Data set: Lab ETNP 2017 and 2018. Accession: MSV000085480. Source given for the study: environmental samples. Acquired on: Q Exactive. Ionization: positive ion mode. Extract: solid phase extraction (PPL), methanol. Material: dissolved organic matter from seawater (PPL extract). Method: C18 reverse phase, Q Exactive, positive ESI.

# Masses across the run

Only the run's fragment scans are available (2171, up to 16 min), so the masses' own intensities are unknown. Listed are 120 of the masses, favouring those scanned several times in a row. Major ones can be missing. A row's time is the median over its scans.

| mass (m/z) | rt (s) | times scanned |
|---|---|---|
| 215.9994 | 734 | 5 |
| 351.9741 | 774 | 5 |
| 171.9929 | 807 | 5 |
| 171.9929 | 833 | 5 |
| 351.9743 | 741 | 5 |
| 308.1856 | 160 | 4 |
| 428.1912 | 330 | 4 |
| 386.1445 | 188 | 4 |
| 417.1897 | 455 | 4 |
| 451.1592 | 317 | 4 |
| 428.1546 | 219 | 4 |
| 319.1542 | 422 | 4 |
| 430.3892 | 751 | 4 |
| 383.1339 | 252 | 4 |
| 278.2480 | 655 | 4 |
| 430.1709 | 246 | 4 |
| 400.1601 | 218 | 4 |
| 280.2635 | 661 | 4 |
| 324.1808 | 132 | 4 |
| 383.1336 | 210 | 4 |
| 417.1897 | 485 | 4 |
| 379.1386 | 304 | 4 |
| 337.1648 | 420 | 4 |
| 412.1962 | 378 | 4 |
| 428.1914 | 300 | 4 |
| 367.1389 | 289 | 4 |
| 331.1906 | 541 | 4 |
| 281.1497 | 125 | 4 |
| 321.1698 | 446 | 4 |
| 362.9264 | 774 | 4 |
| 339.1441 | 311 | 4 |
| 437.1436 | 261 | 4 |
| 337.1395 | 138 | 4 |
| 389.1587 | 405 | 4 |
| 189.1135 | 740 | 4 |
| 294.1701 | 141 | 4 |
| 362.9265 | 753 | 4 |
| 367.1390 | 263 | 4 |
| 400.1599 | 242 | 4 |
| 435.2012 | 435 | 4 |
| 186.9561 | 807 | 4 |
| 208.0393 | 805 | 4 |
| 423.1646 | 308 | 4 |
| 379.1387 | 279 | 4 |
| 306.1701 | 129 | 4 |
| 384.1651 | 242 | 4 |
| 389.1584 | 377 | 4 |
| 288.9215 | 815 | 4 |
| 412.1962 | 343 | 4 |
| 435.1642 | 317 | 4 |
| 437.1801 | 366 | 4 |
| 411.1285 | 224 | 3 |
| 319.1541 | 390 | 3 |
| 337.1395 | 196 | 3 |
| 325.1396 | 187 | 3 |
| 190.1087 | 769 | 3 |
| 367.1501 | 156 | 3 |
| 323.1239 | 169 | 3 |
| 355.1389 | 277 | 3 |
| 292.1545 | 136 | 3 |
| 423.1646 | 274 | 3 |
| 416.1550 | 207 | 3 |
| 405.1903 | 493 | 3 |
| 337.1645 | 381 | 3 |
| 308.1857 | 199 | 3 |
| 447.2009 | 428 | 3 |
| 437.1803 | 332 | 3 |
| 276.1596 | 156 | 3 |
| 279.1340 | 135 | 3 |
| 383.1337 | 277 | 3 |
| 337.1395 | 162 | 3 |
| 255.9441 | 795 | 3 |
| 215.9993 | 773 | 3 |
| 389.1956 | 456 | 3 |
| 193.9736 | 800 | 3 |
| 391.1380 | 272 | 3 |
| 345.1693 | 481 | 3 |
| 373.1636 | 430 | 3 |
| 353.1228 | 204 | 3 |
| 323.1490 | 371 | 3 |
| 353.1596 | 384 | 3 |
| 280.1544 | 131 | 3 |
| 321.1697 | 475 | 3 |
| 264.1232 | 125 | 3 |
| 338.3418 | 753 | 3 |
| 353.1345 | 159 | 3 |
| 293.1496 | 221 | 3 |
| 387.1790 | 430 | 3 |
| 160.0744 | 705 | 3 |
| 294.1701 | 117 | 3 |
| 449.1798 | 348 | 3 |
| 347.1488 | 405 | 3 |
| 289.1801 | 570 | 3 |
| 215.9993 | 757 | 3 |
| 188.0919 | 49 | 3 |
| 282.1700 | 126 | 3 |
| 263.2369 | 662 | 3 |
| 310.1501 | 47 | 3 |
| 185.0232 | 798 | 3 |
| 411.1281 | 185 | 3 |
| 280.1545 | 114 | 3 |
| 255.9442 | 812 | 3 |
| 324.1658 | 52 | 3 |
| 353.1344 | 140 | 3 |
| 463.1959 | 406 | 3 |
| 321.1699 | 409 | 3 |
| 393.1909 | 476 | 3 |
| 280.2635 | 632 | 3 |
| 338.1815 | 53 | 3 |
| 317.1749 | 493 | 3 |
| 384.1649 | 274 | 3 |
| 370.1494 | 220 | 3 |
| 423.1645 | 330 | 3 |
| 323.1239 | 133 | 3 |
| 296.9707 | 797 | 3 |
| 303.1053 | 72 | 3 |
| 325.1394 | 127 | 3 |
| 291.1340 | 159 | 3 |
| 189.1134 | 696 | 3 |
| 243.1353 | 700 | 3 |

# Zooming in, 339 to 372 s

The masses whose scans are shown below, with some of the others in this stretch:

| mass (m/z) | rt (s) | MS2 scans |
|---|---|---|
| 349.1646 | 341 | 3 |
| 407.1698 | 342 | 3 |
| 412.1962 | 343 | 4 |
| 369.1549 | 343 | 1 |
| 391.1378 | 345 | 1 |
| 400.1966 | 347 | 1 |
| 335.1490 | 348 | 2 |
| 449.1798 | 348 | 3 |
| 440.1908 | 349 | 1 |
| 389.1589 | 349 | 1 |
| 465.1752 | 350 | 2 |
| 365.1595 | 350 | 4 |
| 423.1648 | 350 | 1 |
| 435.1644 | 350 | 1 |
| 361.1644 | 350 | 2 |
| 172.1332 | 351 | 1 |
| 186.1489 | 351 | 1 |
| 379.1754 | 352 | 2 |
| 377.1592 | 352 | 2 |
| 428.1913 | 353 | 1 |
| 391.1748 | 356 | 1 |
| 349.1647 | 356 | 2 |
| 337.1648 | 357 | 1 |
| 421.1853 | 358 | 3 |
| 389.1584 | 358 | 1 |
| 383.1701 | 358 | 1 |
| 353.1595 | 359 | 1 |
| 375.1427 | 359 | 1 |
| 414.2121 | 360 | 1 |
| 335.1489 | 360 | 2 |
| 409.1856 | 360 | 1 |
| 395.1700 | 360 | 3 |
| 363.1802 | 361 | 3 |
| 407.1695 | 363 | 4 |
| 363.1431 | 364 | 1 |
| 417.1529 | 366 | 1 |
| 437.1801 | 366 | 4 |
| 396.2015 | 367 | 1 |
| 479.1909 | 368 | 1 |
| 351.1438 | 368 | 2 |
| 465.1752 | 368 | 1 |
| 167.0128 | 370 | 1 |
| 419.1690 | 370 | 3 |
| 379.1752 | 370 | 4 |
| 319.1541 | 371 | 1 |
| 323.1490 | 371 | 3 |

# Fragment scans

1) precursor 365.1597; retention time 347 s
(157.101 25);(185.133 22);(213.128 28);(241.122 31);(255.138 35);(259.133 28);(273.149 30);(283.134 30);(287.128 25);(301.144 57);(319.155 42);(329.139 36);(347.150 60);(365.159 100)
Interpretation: Composition C19H25O7+; not identified further. Estimated probability 1.00.
Assigned peaks:
  157.101 C12H13+
  185.133 C14H17+
  213.128 C15H17O+
  241.122 C16H17O2+
  255.138 C17H19O2+
  259.133 C16H19O3+
  273.149 C17H21O3+ (C2H4O4 lost)
  283.134 C18H19O3+
  287.128 C17H19O4+ (C2H6O3 lost)
  301.144 C18H21O4+ (CH2O2 + H2O lost)
  319.155 C18H23O5+ (CH2O2 lost)
  329.139 C19H21O5+ (2 H2O lost)
  347.150 C19H23O6+ (H2O lost)
  365.159 C19H25O7+ precursor

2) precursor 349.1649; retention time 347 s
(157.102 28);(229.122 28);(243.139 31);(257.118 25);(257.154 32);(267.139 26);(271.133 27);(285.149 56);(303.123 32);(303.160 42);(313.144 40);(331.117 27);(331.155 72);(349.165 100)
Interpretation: Composition C19H25O6+; not identified further. Estimated probability 1.00.
Assigned peaks:
  157.102 C12H13+
  229.122 C15H17O2+
  243.139 C16H19O2+
  257.118 C16H17O3+ (C3H8O3 lost)
  257.154 C17H21O2+ (C2H4O4 lost)
  267.139 C18H19O2+
  271.133 C17H19O3+ (C2H6O3 lost)
  285.149 C18H21O3+ (CH2O2 + H2O lost)
  303.123 C17H19O5+ (C2H6O lost)
  303.160 C18H23O4+ (CH2O2 lost)
  313.144 C19H21O4+ (2 H2O lost)
  331.155 C19H23O5+ (H2O lost)
  349.165 C19H25O6+ precursor

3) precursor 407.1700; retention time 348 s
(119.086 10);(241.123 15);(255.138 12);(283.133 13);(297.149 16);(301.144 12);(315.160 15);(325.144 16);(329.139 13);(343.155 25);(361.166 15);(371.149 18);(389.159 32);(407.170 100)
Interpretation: Ion C21H27O8+, likely [M+H]+ of C21H26O8; structure open. Estimated probability 0.83.
Assigned peaks:
  119.086 C9H11+
  241.123 C16H17O2+
  255.138 C17H19O2+
  283.133 C18H19O3+
  297.149 C19H21O3+
  301.144 C18H21O4+
  315.160 C19H23O4+ (C2H4O4 lost)
  325.144 C20H21O4+
  329.139 C19H21O5+ (C2H6O3 lost)
  343.155 C20H23O5+ (CH2O2 + H2O lost)
  361.166 C20H25O6+ (CH2O2 lost)
  371.149 C21H23O6+ (2 H2O lost)
  389.159 C21H25O7+ (H2O lost)
  407.170 C21H27O8+ precursor

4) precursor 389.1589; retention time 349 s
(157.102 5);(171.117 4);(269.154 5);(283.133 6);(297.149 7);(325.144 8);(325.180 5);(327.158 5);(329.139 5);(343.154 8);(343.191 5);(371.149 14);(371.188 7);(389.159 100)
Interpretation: Tentative composition C21H25O7+. This ion alone may not settle the call. Estimated probability 0.85.
Assigned peaks:
  157.102 C12H13+
  171.117 C13H15+
  269.154 C18H21O2+
  283.133 C18H19O3+
  297.149 C19H21O3+ (C2H4O4 lost)
  325.144 C20H21O4+ (CH2O2 + H2O lost)
  329.139 C19H21O5+ (C2H4O2 lost)
  343.154 C20H23O5+ (CH2O2 lost)
  371.149 C21H23O6+ (H2O lost)
  389.159 C21H25O7+ precursor

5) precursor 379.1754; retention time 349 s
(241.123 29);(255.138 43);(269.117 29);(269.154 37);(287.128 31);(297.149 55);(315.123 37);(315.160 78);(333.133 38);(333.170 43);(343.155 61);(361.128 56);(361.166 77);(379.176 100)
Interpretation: Ion C20H27O7+, likely [M+H]+ of C20H26O7; structure open. Estimated probability 0.93.
Assigned peaks:
  241.123 C16H17O2+
  255.138 C17H19O2+
  269.117 C17H17O3+
  269.154 C18H21O2+
  287.128 C17H19O4+ (C3H8O3 lost)
  297.149 C19H21O3+
  315.123 C18H19O5+
  315.160 C19H23O4+ (CH2O2 + H2O lost)
  333.133 C18H21O6+ (C2H6O lost)
  333.170 C19H25O5+ (CH2O2 lost)
  343.155 C20H23O5+ (2 H2O lost)
  361.166 C20H25O6+ (H2O lost)
  379.176 C20H27O7+ precursor

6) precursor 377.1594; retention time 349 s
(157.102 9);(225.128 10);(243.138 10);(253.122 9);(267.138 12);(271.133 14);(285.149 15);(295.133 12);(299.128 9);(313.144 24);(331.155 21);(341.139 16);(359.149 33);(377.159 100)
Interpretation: Composition C20H25O7+; not identified further. Estimated probability 1.00.
Assigned peaks:
  157.102 C12H13+
  225.128 C16H17O+
  243.138 C16H19O2+
  253.122 C17H17O2+
  267.138 C18H19O2+
  271.133 C17H19O3+
  285.149 C18H21O3+ (C2H4O4 lost)
  295.133 C19H19O3+
  299.128 C18H19O4+ (C2H6O3 lost)
  313.144 C19H21O4+ (CH2O2 + H2O lost)
  331.155 C19H23O5+ (CH2O2 lost)
  341.139 C20H21O5+ (2 H2O lost)
  359.149 C20H23O6+ (H2O lost)
  377.159 C20H25O7+ precursor

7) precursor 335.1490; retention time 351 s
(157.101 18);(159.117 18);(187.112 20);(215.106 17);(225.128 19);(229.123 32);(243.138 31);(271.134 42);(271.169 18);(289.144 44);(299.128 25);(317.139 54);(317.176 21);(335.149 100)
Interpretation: Composition C18H23O6+; not identified further. Estimated probability 1.00.
Assigned peaks:
  157.101 C12H13+
  159.117 C12H15+
  187.112 C13H15O+
  215.106 C14H15O2+
  225.128 C16H17O+
  229.123 C15H17O2+
  243.138 C16H19O2+ (C2H4O4 lost)
  271.134 C17H19O3+ (CH2O2 + H2O lost)
  289.144 C17H21O4+ (CH2O2 lost)
  299.128 C18H19O4+ (2 H2O lost)
  317.139 C18H21O5+ (H2O lost)
  335.149 C18H23O6+ precursor

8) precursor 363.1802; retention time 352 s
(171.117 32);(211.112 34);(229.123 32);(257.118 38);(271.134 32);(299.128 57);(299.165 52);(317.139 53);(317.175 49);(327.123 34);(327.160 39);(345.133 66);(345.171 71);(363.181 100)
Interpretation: Ion C20H27O6+, likely [M+H]+ of C20H26O6; structure open. Estimated probability 0.91.
Assigned peaks:
  171.117 C13H15+
  211.112 C15H15O+
  229.123 C15H17O2+
  257.118 C16H17O3+
  271.134 C17H19O3+ (C3H8O3 lost)
  299.128 C18H19O4+
  299.165 C19H23O3+ (CH2O2 + H2O lost)
  317.139 C18H21O5+ (C2H6O lost)
  317.175 C19H25O4+ (CH2O2 lost)
  327.160 C20H23O4+ (2 H2O lost)
  345.171 C20H25O5+ (H2O lost)
  363.181 C20H27O6+ precursor

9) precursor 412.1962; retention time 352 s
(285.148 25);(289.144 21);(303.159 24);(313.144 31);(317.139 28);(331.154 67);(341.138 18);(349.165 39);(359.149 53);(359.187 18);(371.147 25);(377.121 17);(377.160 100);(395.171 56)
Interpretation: Ion C20H30NO8+, likely [M+NH4]+ of C20H26O8; structure open. Estimated probability 0.98.
Assigned peaks:
  285.148 C18H21O3+
  289.144 C17H21O4+
  303.159 C18H23O4+
  313.144 C19H21O4+
  317.139 C18H21O5+
  331.154 C19H23O5+
  341.138 C20H21O5+
  349.165 C19H25O6+ (CH5NO2 lost)
  359.149 C20H23O6+ (2 H2O + NH3 lost)
  377.160 C20H25O7+ (H2O + NH3 lost)
  395.171 C20H27O8+ (NH3 lost)

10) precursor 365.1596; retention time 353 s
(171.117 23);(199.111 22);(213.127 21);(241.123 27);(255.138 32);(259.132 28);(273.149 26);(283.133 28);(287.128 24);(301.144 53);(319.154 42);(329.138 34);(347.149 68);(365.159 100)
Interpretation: Composition C19H25O7+; not identified further. Estimated probability 1.00.
Assigned peaks:
  171.117 C13H15+
  199.111 C14H15O+
  213.127 C15H17O+
  241.123 C16H17O2+
  255.138 C17H19O2+
  259.132 C16H19O3+
  273.149 C17H21O3+ (C2H4O4 lost)
  283.133 C18H19O3+
  287.128 C17H19O4+ (C2H6O3 lost)
  301.144 C18H21O4+ (CH2O2 + H2O lost)
  319.154 C18H23O5+ (CH2O2 lost)
  329.138 C19H21O5+ (2 H2O lost)
  347.149 C19H23O6+ (H2O lost)
  365.159 C19H25O7+ precursor

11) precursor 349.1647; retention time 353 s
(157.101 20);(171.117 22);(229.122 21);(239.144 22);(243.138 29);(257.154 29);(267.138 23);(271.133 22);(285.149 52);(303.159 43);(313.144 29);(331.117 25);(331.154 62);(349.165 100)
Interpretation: Composition C19H25O6+; not identified further. Estimated probability 1.00.
Assigned peaks:
  157.101 C12H13+
  171.117 C13H15+
  229.122 C15H17O2+
  239.144 C17H19O+
  243.138 C16H19O2+
  257.154 C17H21O2+ (C2H4O4 lost)
  267.138 C18H19O2+
  271.133 C17H19O3+ (C2H6O3 lost)
  285.149 C18H21O3+ (CH2O2 + H2O lost)
  303.159 C18H23O4+ (CH2O2 lost)
  313.144 C19H21O4+ (2 H2O lost)
  331.154 C19H23O5+ (H2O lost)
  349.165 C19H25O6+ precursor

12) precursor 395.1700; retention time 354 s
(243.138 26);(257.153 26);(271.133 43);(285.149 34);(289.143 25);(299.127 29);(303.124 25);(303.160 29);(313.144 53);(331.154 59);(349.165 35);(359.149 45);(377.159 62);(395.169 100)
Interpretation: Composition C20H27O8+; not identified further. Estimated probability 1.00. Likely class: Prenol lipids.
Assigned peaks:
  243.138 C16H19O2+
  257.153 C17H21O2+
  271.133 C17H19O3+
  285.149 C18H21O3+
  289.143 C17H21O4+
  299.127 C18H19O4+
  303.124 C17H19O5+ (C3H8O3 lost)
  303.160 C18H23O4+ (C2H4O4 lost)
  313.144 C19H21O4+
  331.154 C19H23O5+ (CH2O2 + H2O lost)
  349.165 C19H25O6+ (CH2O2 lost)
  359.149 C20H23O6+ (2 H2O lost)
  377.159 C20H25O7+ (H2O lost)
  395.169 C20H27O8+ precursor

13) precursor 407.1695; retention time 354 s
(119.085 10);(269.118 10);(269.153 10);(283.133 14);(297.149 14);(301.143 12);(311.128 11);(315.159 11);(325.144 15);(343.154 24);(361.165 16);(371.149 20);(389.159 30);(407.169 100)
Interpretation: Ion C21H27O8+, likely [M+H]+ of C21H26O8; structure open. Estimated probability 0.84.
Assigned peaks:
  119.085 C9H11+
  269.118 C17H17O3+
  269.153 C18H21O2+
  283.133 C18H19O3+
  297.149 C19H21O3+
  301.143 C18H21O4+
  311.128 C19H19O4+
  315.159 C19H23O4+ (C2H4O4 lost)
  325.144 C20H21O4+
  343.154 C20H23O5+ (CH2O2 + H2O lost)
  361.165 C20H25O6+ (CH2O2 lost)
  371.149 C21H23O6+ (2 H2O lost)
  389.159 C21H25O7+ (H2O lost)
  407.169 C21H27O8+ precursor

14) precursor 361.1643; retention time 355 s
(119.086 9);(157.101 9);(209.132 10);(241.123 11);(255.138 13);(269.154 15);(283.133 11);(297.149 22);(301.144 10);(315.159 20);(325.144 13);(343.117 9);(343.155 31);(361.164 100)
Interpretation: Composition C20H25O6+; not identified further. Estimated probability 1.00.
Assigned peaks:
  119.086 C9H11+
  157.101 C12H13+
  209.132 C16H17+
  241.123 C16H17O2+
  255.138 C17H19O2+
  269.154 C18H21O2+ (C2H4O4 lost)
  283.133 C18H19O3+ (C2H6O3 lost)
  297.149 C19H21O3+ (CH2O2 + H2O lost)
  301.144 C18H21O4+ (C2H4O2 lost)
  315.159 C19H23O4+ (CH2O2 lost)
  325.144 C20H21O4+ (2 H2O lost)
  343.155 C20H23O5+ (H2O lost)
  361.164 C20H25O6+ precursor

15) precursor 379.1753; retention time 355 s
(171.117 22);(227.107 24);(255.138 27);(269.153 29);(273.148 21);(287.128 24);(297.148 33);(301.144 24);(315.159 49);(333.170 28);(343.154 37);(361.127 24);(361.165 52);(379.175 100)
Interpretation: Ion C20H27O7+, likely [M+H]+ of C20H26O7; structure open. Estimated probability 0.92.
Assigned peaks:
  171.117 C13H15+
  227.107 C15H15O2+
  255.138 C17H19O2+
  269.153 C18H21O2+
  273.148 C17H21O3+
  287.128 C17H19O4+ (C3H8O3 lost)
  297.148 C19H21O3+
  301.144 C18H21O4+ (C2H6O3 lost)
  315.159 C19H23O4+ (CH2O2 + H2O lost)
  333.170 C19H25O5+ (CH2O2 lost)
  343.154 C20H23O5+ (2 H2O lost)
  361.165 C20H25O6+ (H2O lost)
  379.175 C20H27O7+ precursor

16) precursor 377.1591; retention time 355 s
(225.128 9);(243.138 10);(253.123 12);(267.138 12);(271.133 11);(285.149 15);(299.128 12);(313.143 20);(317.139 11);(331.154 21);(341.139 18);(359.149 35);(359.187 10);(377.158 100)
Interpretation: Composition C20H25O7+; not identified further. Estimated probability 1.00.
Assigned peaks:
  225.128 C16H17O+
  243.138 C16H19O2+
  253.123 C17H17O2+
  267.138 C18H19O2+
  271.133 C17H19O3+
  285.149 C18H21O3+ (C2H4O4 lost)
  299.128 C18H19O4+ (C2H6O3 lost)
  313.143 C19H21O4+ (CH2O2 + H2O lost)
  317.139 C18H21O5+ (C2H4O2 lost)
  331.154 C19H23O5+ (CH2O2 lost)
  341.139 C20H21O5+ (2 H2O lost)
  359.149 C20H23O6+ (H2O lost)
  377.158 C20H25O7+ precursor

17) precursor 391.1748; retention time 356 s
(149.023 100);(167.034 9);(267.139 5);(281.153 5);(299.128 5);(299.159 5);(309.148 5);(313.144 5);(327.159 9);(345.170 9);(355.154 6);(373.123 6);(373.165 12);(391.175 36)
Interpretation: Composition C21H27O7+; not identified further. Estimated probability 1.00.
Assigned peaks:
  149.023 C8H5O3+
  167.034 C8H7O4+
  267.139 C18H19O2+
  281.153 C19H21O2+
  299.128 C18H19O4+ (C3H8O3 lost)
  309.148 C20H21O3+
  313.144 C19H21O4+ (C2H6O3 lost)
  327.159 C20H23O4+ (CH2O2 + H2O lost)
  345.170 C20H25O5+ (CH2O2 lost)
  355.154 C21H23O5+ (2 H2O lost)
  373.165 C21H25O6+ (H2O lost)
  391.175 C21H27O7+ precursor

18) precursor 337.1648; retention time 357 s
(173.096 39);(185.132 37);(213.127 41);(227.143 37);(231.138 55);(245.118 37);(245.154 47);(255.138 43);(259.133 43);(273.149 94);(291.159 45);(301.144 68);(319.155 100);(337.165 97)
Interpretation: Ion C18H25O6+, likely [M+H]+ of C18H24O6; structure open. Estimated probability 0.95.
Assigned peaks:
  173.096 C12H13O+
  185.132 C14H17+
  213.127 C15H17O+
  227.143 C16H19O+
  231.138 C15H19O2+
  245.118 C15H17O3+ (C3H8O3 lost)
  245.154 C16H21O2+ (C2H4O4 lost)
  255.138 C17H19O2+
  259.133 C16H19O3+ (C2H6O3 lost)
  273.149 C17H21O3+ (CH2O2 + H2O lost)
  291.159 C17H23O4+ (CH2O2 lost)
  301.144 C18H21O4+ (2 H2O lost)
  319.155 C18H23O5+ (H2O lost)
  337.165 C18H25O6+ precursor

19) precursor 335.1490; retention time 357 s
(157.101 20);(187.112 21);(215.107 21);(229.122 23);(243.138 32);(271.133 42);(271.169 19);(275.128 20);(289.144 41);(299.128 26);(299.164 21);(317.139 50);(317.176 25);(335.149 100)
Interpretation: Composition C18H23O6+; not identified further. Estimated probability 1.00.
Assigned peaks:
  157.101 C12H13+
  187.112 C13H15O+
  215.107 C14H15O2+
  229.122 C15H17O2+
  243.138 C16H19O2+ (C2H4O4 lost)
  271.133 C17H19O3+ (CH2O2 + H2O lost)
  275.128 C16H19O4+ (C2H4O2 lost)
  289.144 C17H21O4+ (CH2O2 lost)
  299.128 C18H19O4+ (2 H2O lost)
  317.139 C18H21O5+ (H2O lost)
  335.149 C18H23O6+ precursor

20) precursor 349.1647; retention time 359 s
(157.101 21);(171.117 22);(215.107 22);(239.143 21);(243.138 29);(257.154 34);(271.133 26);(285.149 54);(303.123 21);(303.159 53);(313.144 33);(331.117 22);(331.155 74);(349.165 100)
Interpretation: Composition C19H25O6+; not identified further. Estimated probability 1.00.
Assigned peaks:
  157.101 C12H13+
  171.117 C13H15+
  215.107 C14H15O2+
  239.143 C17H19O+
  243.138 C16H19O2+
  257.154 C17H21O2+ (C2H4O4 lost)
  271.133 C17H19O3+ (C2H6O3 lost)
  285.149 C18H21O3+ (CH2O2 + H2O lost)
  303.123 C17H19O5+ (C2H6O lost)
  303.159 C18H23O4+ (CH2O2 lost)
  313.144 C19H21O4+ (2 H2O lost)
  331.155 C19H23O5+ (H2O lost)
  349.165 C19H25O6+ precursor

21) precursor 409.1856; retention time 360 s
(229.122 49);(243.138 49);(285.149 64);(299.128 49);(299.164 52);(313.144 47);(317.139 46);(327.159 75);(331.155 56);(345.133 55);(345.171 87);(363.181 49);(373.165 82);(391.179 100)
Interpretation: Ion C21H29O8+, likely [M+H]+ of C21H28O8; structure open. Estimated probability 0.92.
Assigned peaks:
  229.122 C15H17O2+
  243.138 C16H19O2+
  285.149 C18H21O3+
  299.128 C18H19O4+
  299.164 C19H23O3+
  313.144 C19H21O4+
  317.139 C18H21O5+ (C3H8O3 lost)
  327.159 C20H23O4+
  331.155 C19H23O5+ (C2H6O3 lost)
  345.133 C19H21O6+
  345.171 C20H25O5+ (CH2O2 + H2O lost)
  363.181 C20H27O6+ (CH2O2 lost)
  373.165 C21H25O6+ (2 H2O lost)

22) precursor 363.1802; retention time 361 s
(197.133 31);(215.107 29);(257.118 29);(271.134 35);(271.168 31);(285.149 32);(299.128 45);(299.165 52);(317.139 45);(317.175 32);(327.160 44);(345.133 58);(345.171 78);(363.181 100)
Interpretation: Ion C20H27O6+, likely [M+H]+ of C20H26O6; structure open. Estimated probability 0.90.
Assigned peaks:
  197.133 C15H17+
  215.107 C14H15O2+
  257.118 C16H17O3+
  271.134 C17H19O3+ (C3H8O3 lost)
  285.149 C18H21O3+ (C2H6O3 lost)
  299.128 C18H19O4+
  299.165 C19H23O3+ (CH2O2 + H2O lost)
  317.139 C18H21O5+ (C2H6O lost)
  317.175 C19H25O4+ (CH2O2 lost)
  327.160 C20H23O4+ (2 H2O lost)
  345.171 C20H25O5+ (H2O lost)
  363.181 C20H27O6+ precursor

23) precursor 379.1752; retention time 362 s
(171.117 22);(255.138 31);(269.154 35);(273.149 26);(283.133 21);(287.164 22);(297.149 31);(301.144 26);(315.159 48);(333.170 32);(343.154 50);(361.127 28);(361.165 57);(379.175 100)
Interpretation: Composition C20H27O7+; not identified further. Estimated probability 1.00.
Assigned peaks:
  171.117 C13H15+
  255.138 C17H19O2+
  269.154 C18H21O2+
  273.149 C17H21O3+
  283.133 C18H19O3+
  287.164 C18H23O3+ (C2H4O4 lost)
  297.149 C19H21O3+
  301.144 C18H21O4+ (C2H6O3 lost)
  315.159 C19H23O4+ (CH2O2 + H2O lost)
  333.170 C19H25O5+ (CH2O2 lost)
  343.154 C20H23O5+ (2 H2O lost)
  361.165 C20H25O6+ (H2O lost)
  379.175 C20H27O7+ precursor

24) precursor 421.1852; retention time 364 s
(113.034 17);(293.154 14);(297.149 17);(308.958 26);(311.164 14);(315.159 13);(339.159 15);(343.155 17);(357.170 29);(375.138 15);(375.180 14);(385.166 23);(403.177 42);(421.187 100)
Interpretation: Ion C22H29O8+, likely [M+H]+ of C22H28O8; structure open. Estimated probability 0.87.
Assigned peaks:
  293.154 C20H21O2+
  297.149 C19H21O3+
  311.164 C20H23O3+
  315.159 C19H23O4+
  339.159 C21H23O4+
  343.155 C20H23O5+ (C2H6O3 lost)
  357.170 C21H25O5+ (CH2O2 + H2O lost)
  375.180 C21H27O6+ (CH2O2 lost)
  385.166 C22H25O6+ (2 H2O lost)
  421.187 C22H29O8+ precursor

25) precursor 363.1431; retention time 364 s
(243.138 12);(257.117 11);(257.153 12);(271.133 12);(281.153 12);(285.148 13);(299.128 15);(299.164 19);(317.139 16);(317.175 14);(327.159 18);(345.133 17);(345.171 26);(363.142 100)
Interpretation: Neutral losses: H2O to 345.133, CH2O2 to 317.139, CH2O2 + H2O to 299.128.

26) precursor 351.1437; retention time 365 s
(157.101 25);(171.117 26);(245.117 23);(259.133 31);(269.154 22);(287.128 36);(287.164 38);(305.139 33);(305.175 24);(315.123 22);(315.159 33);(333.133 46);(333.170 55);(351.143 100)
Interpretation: Tentative composition C18H23O7+. Estimated probability 0.89.
Assigned peaks:
  157.101 C12H13+
  171.117 C13H15+
  245.117 C15H17O3+
  259.133 C16H19O3+ (C2H4O4 lost)
  287.128 C17H19O4+ (CH2O2 + H2O lost)
  305.139 C17H21O5+ (CH2O2 lost)
  315.123 C18H19O5+ (2 H2O lost)
  333.133 C18H21O6+ (H2O lost)
  351.143 C18H23O7+ precursor

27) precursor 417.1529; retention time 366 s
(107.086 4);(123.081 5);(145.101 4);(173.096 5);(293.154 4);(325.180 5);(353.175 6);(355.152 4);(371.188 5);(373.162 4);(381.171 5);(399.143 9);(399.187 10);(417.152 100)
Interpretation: Tentative composition C20H26NaO8+. A better scan would help confirm this. Estimated probability 0.79.
Assigned peaks:
  107.086 C8H11+
  123.081 C8H11O+
  145.101 C11H13+
  173.096 C12H13O+
  355.152 C19H24NaO5+ (CH2O3 lost)
  373.162 C19H26NaO6+ (CO2 lost)
  399.143 C20H24NaO7+ (H2O lost)
  417.152 C20H26NaO8+ precursor

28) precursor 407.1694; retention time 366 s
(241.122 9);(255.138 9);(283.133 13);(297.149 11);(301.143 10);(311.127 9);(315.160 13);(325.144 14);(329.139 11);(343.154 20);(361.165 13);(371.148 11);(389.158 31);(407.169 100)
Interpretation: Ion C21H27O8+, likely [M+H]+ of C21H26O8; structure open. Estimated probability 0.84.
Assigned peaks:
  241.122 C16H17O2+
  255.138 C17H19O2+
  283.133 C18H19O3+
  297.149 C19H21O3+
  301.143 C18H21O4+
  311.127 C19H19O4+
  315.160 C19H23O4+ (C2H4O4 lost)
  325.144 C20H21O4+
  329.139 C19H21O5+ (C2H6O3 lost)
  343.154 C20H23O5+ (CH2O2 + H2O lost)
  361.165 C20H25O6+ (CH2O2 lost)
  407.169 C21H27O8+ precursor

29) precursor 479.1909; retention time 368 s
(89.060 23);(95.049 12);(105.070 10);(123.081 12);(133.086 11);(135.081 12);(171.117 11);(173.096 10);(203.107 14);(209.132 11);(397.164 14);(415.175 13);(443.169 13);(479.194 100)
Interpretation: Tentative composition C24H31O10+. Estimated probability 0.82.
Assigned peaks:
  89.060 C4H9O2+
  95.049 C6H7O+
  105.070 C8H9+
  123.081 C8H11O+
  133.086 C6H13O3+
  135.081 C9H11O+
  171.117 C13H15+
  173.096 C12H13O+
  203.107 C13H15O2+
  209.132 C16H17+
  397.164 C23H25O6+
  415.175 C23H27O7+ (CH2O2 + H2O lost)
  479.194 C24H31O10+ precursor

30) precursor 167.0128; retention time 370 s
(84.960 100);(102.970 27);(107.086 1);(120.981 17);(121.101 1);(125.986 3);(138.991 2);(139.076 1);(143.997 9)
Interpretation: Likely inorganic or metal-containing ion. Estimated probability 0.80.

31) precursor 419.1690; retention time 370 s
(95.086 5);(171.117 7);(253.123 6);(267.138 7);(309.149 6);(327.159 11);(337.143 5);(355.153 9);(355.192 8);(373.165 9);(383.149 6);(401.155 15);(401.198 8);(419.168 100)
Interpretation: Likely metal adduct ion. Estimated probability 0.63.

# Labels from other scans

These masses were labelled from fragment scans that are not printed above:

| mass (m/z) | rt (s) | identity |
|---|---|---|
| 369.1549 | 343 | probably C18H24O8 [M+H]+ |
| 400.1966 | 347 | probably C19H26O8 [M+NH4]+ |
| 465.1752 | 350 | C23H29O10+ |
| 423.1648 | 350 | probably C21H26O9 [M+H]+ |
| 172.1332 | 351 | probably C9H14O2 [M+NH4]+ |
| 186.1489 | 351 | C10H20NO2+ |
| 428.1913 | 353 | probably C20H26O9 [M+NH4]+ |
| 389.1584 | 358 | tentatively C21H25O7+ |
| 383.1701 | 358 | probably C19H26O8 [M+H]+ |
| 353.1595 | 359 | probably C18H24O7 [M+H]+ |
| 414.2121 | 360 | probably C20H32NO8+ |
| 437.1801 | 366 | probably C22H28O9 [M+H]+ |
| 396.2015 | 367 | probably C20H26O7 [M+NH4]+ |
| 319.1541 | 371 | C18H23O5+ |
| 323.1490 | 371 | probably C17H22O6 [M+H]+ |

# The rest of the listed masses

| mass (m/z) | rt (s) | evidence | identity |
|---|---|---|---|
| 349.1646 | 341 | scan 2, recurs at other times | C19H25O6+ (perhaps background, or a peak's tail) |
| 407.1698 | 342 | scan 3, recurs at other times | probably C21H26O8 [M+H]+ (perhaps background, or a peak's tail) |
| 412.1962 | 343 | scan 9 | probably C20H26O8 [M+NH4]+ |
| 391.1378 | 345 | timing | probably [M+Na]+ of the molecule that gives 369.1549 (C18H24O8) |
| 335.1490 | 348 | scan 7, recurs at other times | C18H23O6+ (perhaps background, or a peak's tail) |
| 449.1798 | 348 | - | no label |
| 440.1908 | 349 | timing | probably [M+NH4]+ of the molecule that gives 423.1648 (C21H26O9) |
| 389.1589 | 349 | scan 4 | tentatively C21H25O7+ |
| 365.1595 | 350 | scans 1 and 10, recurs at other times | C19H25O7+ (perhaps background, or a peak's tail) |
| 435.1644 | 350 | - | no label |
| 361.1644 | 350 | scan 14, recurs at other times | C20H25O6+ (perhaps background, or a peak's tail) |
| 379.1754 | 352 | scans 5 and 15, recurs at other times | probably C20H26O7 [M+H]+ (perhaps background, or a peak's tail) |
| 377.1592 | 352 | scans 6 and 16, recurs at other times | C20H25O7+ (perhaps background, or a peak's tail) |
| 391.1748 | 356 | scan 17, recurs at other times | C21H27O7+ (perhaps background, or a peak's tail) |
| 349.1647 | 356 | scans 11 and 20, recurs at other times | C19H25O6+ (perhaps background, or a peak's tail) |
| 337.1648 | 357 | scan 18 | probably C18H24O6 [M+H]+ |
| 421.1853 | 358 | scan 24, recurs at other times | probably C22H28O8 [M+H]+ (perhaps background, or a peak's tail) |
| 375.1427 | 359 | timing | probably [M+Na]+ of the molecule that gives 353.1595 (C18H24O7) |
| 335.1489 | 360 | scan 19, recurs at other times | C18H23O6+ (perhaps background, or a peak's tail) |
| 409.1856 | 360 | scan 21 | probably C21H28O8 [M+H]+ |
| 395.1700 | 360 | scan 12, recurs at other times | C20H27O8+ (perhaps background, or a peak's tail) |
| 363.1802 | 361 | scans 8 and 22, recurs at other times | probably C20H26O6 [M+H]+ (perhaps background, or a peak's tail) |
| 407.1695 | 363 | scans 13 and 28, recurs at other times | probably C21H26O8 [M+H]+ (perhaps background, or a peak's tail) |
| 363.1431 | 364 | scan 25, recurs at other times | no label (perhaps background, or a peak's tail) |
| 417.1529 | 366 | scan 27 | tentatively C20H26NaO8+ |
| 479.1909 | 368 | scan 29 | tentatively C24H31O10+ |
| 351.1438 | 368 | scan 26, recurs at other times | tentatively C18H23O7+ (perhaps background, or a peak's tail) |
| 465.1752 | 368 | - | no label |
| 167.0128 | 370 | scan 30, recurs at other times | probably an inorganic or metal-containing ion (perhaps background, or a peak's tail) |
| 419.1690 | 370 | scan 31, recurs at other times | probably a metal adduct ion (perhaps background, or a peak's tail) |
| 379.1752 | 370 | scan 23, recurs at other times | C20H27O7+ (perhaps background, or a peak's tail) |

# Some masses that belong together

- At 343 s, 2 masses probably come from one molecule, C18H24O8: 369.1549 [M+H]+ and 391.1378 [M+Na]+.
- At 350 s, 2 masses probably come from one molecule, C21H26O9: 423.1648 [M+H]+ and 440.1908 [M+NH4]+.
- At 359 s, 2 masses probably come from one molecule, C18H24O7: 353.1595 [M+H]+ and 375.1427 [M+Na]+.